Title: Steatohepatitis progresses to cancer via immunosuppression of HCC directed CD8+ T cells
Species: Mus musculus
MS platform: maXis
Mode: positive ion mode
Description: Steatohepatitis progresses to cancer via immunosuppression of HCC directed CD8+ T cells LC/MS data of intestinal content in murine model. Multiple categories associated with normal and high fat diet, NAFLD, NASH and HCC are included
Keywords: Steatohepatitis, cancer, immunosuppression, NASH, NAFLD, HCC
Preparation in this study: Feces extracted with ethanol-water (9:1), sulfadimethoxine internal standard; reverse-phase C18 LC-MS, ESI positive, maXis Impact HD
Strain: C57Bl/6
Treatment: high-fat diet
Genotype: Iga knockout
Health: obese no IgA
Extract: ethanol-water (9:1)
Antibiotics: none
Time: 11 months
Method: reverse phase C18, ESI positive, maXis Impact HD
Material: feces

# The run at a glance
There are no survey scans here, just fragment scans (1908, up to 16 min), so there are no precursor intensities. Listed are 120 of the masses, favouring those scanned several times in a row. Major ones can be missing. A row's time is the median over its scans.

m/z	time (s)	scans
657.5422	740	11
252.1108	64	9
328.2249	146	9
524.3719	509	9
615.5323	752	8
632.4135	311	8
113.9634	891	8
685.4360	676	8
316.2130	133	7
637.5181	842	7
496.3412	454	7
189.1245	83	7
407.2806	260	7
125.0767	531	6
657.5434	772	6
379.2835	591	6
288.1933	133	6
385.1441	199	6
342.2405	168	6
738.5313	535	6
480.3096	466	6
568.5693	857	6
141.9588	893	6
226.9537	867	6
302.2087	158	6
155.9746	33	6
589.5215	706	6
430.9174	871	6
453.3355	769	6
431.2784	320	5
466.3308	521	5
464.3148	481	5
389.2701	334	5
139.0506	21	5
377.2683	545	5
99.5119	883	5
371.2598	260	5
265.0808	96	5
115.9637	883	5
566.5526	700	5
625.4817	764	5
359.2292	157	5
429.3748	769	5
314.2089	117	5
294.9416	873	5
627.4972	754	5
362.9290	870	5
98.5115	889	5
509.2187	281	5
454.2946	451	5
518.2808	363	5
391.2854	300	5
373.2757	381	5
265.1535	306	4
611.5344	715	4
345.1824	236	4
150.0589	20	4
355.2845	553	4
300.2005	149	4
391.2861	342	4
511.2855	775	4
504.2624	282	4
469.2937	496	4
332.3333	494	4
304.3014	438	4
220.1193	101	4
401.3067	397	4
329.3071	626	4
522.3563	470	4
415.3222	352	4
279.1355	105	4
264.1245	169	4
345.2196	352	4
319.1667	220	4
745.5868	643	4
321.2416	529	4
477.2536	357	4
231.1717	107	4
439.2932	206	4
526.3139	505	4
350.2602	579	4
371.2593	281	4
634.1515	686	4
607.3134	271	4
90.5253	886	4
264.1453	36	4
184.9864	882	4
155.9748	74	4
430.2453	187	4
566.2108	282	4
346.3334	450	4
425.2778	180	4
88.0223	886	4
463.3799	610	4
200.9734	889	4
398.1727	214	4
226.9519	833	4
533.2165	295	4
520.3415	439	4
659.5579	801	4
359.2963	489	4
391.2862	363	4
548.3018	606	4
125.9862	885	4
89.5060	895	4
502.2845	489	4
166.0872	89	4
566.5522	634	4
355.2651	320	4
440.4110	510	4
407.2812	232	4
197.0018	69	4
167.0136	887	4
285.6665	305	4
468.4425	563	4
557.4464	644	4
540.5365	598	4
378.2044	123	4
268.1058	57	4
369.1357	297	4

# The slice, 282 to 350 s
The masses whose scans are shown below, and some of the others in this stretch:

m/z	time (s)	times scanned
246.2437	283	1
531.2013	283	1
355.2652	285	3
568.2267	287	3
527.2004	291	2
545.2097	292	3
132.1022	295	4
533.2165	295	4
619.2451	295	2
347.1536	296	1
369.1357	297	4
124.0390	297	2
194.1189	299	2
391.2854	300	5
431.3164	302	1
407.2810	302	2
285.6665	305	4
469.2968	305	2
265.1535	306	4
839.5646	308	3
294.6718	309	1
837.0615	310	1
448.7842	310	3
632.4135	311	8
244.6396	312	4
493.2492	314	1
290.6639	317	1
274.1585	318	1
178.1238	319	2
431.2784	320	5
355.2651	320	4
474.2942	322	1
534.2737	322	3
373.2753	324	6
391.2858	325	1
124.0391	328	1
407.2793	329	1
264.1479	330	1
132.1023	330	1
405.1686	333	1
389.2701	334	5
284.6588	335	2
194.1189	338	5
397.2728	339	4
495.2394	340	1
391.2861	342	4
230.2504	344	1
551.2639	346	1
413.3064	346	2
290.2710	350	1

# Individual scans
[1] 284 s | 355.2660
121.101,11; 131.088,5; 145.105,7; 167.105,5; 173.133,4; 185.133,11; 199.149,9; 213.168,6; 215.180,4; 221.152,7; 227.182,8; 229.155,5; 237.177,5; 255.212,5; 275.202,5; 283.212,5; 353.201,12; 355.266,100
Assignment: Composition C24H35O2+; not identified further. This scan alone may not settle the call.

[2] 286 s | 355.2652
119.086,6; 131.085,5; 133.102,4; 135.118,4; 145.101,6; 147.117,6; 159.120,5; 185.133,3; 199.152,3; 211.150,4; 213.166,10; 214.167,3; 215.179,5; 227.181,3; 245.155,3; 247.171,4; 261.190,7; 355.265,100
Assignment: Composition C24H35O2+; not identified further. Possibly formed in the source. Estimated probability 0.98.
Peaks:
- 119.086 C9H11+
- 131.085 C10H11+
- 133.102 C10H13+
- 135.118 C10H15+
- 145.101 C11H13+
- 147.117 C11H15+
- 185.133 C14H17+ (C10H18O2 lost)
- 211.150 C16H19+ (C8H16O2 lost)
- 215.179 C16H23+ (C8H12O2 lost)
- 227.181 C17H23+ (C7H12O2 lost)
- 245.155 C16H21O2+ (C8H14 lost)
- 247.171 C16H23O2+ (C8H12 lost)
- 355.265 C24H35O2+ (precursor)

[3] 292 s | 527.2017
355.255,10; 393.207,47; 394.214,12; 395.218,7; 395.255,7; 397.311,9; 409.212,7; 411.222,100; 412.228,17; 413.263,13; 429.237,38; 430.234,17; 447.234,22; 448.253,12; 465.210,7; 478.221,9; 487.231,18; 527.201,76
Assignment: Tentative composition C23H37NaO10P+.

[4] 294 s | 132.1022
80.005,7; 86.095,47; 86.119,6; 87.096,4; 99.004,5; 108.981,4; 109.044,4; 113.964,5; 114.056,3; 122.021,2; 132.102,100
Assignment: Composition C6H14NO2+; not identified further. This scan alone may not settle the call.

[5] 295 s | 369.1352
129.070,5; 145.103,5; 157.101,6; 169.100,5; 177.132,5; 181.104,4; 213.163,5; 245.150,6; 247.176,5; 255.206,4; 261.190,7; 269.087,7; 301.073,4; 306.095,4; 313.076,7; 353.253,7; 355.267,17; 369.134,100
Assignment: Tentative composition C16H26NaO6S+. Another ion of the same compound would help confirm this.

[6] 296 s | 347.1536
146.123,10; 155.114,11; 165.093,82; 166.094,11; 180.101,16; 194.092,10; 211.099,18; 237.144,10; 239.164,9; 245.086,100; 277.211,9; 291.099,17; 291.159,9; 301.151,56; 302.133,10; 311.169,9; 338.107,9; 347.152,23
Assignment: C16H27O6S+; most likely C16H26O6S as [M+H]+. No structure assigned. This scan alone may not settle the call. Estimated probability 0.74.
Peaks:
- 211.099 C8H19O4S+ (C8H8O2 lost)
- 239.164 C14H23O3+ (C2H4O3S lost)
- 245.086 C11H17O4S+ (C5H10O2 lost)
- 347.152 C16H27O6S+ (precursor)

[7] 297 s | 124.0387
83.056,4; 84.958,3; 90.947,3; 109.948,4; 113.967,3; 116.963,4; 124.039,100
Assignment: Tentative composition C6H6NO2+. This scan alone may not settle the call.

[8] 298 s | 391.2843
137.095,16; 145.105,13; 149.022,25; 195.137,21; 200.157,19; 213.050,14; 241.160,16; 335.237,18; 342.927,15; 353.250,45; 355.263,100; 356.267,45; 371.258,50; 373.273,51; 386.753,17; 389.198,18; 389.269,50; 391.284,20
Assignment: Composition C24H39O4+; not identified further.

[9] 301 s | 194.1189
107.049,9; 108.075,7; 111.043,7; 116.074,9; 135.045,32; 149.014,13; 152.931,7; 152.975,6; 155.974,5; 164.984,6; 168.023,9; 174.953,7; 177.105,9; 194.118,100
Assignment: Composition C11H16NO2+; not identified further. This scan alone may not settle the call.

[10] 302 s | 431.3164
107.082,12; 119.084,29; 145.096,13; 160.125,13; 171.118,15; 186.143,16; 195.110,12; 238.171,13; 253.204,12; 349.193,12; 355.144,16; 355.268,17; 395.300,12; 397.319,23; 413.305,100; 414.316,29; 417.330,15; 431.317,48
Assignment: Tentative composition C27H43O4+.

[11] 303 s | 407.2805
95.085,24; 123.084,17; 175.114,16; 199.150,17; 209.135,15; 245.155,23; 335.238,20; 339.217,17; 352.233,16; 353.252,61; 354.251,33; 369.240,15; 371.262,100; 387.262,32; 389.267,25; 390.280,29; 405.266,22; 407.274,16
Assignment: Composition C24H39O5+; not identified further.

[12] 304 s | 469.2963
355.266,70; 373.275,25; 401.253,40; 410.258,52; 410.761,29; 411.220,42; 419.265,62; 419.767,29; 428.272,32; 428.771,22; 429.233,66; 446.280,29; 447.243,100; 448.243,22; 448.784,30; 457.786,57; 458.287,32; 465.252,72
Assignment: Tentative composition C27H42NaO5+. Another ion of the same compound would help confirm this. Much of the strong signal is not assigned to this ion.

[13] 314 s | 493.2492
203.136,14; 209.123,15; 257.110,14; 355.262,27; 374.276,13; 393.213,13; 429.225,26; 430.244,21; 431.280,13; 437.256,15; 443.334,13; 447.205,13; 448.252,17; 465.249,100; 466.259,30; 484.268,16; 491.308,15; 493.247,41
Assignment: Losses from the precursor: C2H6O to 447.205.

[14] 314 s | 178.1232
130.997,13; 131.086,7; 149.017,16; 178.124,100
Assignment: Tentative composition C11H16NO+. This scan alone may not settle the call.

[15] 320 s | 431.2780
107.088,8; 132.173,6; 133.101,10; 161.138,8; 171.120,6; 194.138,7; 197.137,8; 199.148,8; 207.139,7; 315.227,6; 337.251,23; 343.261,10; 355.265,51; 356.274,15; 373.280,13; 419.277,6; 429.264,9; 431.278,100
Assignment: Composition C24H40NaO5+; not identified further. This scan alone may not settle the call. Estimated probability 0.91.
Peaks:
- 133.101 C10H13+
- 199.148 C15H19+
- 207.139 C13H19O2+
- 315.227 C19H32NaO2+ (C5H8O3 lost)
- 355.265 C24H35O2+
- 431.278 C24H40NaO5+ (precursor)

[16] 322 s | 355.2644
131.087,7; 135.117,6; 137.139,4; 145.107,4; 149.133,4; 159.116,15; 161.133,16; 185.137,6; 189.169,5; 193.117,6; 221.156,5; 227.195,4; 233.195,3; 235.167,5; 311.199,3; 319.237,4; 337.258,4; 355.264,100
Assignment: Tentative composition C24H35O2+.

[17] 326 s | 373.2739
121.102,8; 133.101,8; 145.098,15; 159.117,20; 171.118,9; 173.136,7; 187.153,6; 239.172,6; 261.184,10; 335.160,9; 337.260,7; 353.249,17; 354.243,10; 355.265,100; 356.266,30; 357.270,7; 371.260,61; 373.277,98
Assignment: Tentative composition C24H37O3+.

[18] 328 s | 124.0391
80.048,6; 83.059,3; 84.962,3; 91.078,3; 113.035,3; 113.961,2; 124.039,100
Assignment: Tentative composition C6H6NO2+.

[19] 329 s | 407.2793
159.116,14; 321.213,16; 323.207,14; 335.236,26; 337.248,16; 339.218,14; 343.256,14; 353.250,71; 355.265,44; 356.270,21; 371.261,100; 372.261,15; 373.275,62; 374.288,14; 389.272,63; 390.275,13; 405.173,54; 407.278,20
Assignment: Composition C24H39O5+; not identified further.

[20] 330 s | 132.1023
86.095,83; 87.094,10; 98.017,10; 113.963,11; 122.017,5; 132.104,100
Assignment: Ranked ion formulas (unconfirmed): C6H14NO2+, score 0.22. Low-mass fragments fit 86.095 C5H12N+. Often a marker: 86.095 (leucine or isoleucine immonium); isomers are possible.

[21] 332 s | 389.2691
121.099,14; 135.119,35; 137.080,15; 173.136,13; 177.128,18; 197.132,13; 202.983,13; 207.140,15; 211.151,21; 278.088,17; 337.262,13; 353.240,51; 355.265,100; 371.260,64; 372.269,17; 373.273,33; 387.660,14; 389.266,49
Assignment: Losses from the precursor: H2O to 371.260.

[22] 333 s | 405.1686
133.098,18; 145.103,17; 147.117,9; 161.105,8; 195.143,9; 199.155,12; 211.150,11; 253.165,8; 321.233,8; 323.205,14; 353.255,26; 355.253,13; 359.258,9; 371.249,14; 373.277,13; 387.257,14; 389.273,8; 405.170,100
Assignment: Low-mass fragments fit 147.117 C11H15+.

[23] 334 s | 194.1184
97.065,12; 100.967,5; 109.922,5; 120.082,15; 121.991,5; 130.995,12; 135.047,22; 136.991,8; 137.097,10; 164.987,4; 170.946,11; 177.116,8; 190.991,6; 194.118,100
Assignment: Composition C11H16NO2+; not identified further. This scan alone may not settle the call.

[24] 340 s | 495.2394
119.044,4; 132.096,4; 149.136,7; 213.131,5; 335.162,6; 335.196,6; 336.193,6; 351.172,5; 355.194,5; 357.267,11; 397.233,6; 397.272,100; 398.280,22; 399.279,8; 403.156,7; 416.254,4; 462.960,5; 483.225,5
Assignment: Tentative composition C24H40NaO7S+. This scan alone may not settle the call. Estimated probability 0.77.
Peaks:
- 213.131 C12H21OS+
- 335.162 C17H28NaO3S+ (C7H12O4 lost)
- 357.267 C20H37O5+ (C4H3NaO2S lost)
- 397.272 C24H38NaO3+ (H2O4S lost)

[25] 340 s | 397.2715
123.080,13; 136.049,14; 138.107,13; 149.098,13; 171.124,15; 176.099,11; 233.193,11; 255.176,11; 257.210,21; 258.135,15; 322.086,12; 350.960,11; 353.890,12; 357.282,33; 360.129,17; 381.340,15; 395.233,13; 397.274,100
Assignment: Composition C24H38NaO3+; not identified further. Another ion of the same compound would help confirm this.

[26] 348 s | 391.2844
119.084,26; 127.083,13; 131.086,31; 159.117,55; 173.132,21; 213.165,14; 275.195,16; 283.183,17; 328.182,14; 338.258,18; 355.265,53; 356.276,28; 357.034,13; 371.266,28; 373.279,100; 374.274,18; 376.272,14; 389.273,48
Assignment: Tentative composition C24H39O4+. Much of the strong signal is not assigned to this ion.

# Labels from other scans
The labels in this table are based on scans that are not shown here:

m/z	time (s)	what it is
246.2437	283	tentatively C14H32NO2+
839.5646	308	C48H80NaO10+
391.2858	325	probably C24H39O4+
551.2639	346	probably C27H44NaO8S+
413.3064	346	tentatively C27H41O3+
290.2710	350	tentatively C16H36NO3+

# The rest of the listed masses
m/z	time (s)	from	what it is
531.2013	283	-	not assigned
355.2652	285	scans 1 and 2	probably C24H35O2+
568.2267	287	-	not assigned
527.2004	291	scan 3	tentatively C23H37NaO10P+
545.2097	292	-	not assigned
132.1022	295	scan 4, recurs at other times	probably C6H14NO2+ (perhaps background, or a peak's tail)
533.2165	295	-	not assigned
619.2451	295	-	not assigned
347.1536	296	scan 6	probably C16H26O6S [M+H]+
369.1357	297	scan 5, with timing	probably [M+Na]+ of the molecule that gives 347.1536 (C16H26O6S)
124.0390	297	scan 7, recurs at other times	tentatively C6H6NO2+ (perhaps background, or a peak's tail)
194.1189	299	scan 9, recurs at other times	probably C11H16NO2+ (perhaps background, or a peak's tail)
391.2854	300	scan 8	probably C24H39O4+
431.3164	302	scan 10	tentatively C27H43O4+
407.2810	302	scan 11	probably C24H39O5+
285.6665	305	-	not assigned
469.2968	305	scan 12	tentatively C27H42NaO5+ (the spectrum may be mixed)
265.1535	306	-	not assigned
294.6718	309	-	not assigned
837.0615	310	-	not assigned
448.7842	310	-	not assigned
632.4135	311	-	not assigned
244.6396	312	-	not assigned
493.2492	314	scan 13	not assigned
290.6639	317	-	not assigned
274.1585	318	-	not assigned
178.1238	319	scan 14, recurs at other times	tentatively C11H16NO+ (perhaps background, or a peak's tail)
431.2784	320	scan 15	probably C24H40NaO5+
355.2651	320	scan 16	tentatively C24H35O2+
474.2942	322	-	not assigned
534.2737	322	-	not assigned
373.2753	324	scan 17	tentatively C24H37O3+
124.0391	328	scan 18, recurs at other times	tentatively C6H6NO2+ (perhaps background, or a peak's tail)
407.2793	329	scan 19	probably C24H39O5+
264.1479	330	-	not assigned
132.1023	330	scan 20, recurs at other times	not assigned (perhaps background, or a peak's tail)
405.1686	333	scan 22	not assigned
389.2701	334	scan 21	not assigned
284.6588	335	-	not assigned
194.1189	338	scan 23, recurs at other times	probably C11H16NO2+ (perhaps background, or a peak's tail)
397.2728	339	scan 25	probably C24H38NaO3+
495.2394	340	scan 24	tentatively C24H40NaO7S+
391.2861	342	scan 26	tentatively C24H39O4+ (the spectrum may be mixed)
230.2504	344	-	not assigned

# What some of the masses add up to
- At 296 s, 2 masses probably come from one molecule, C16H26O6S: 347.1536 [M+H]+ and 369.1357 [M+Na]+.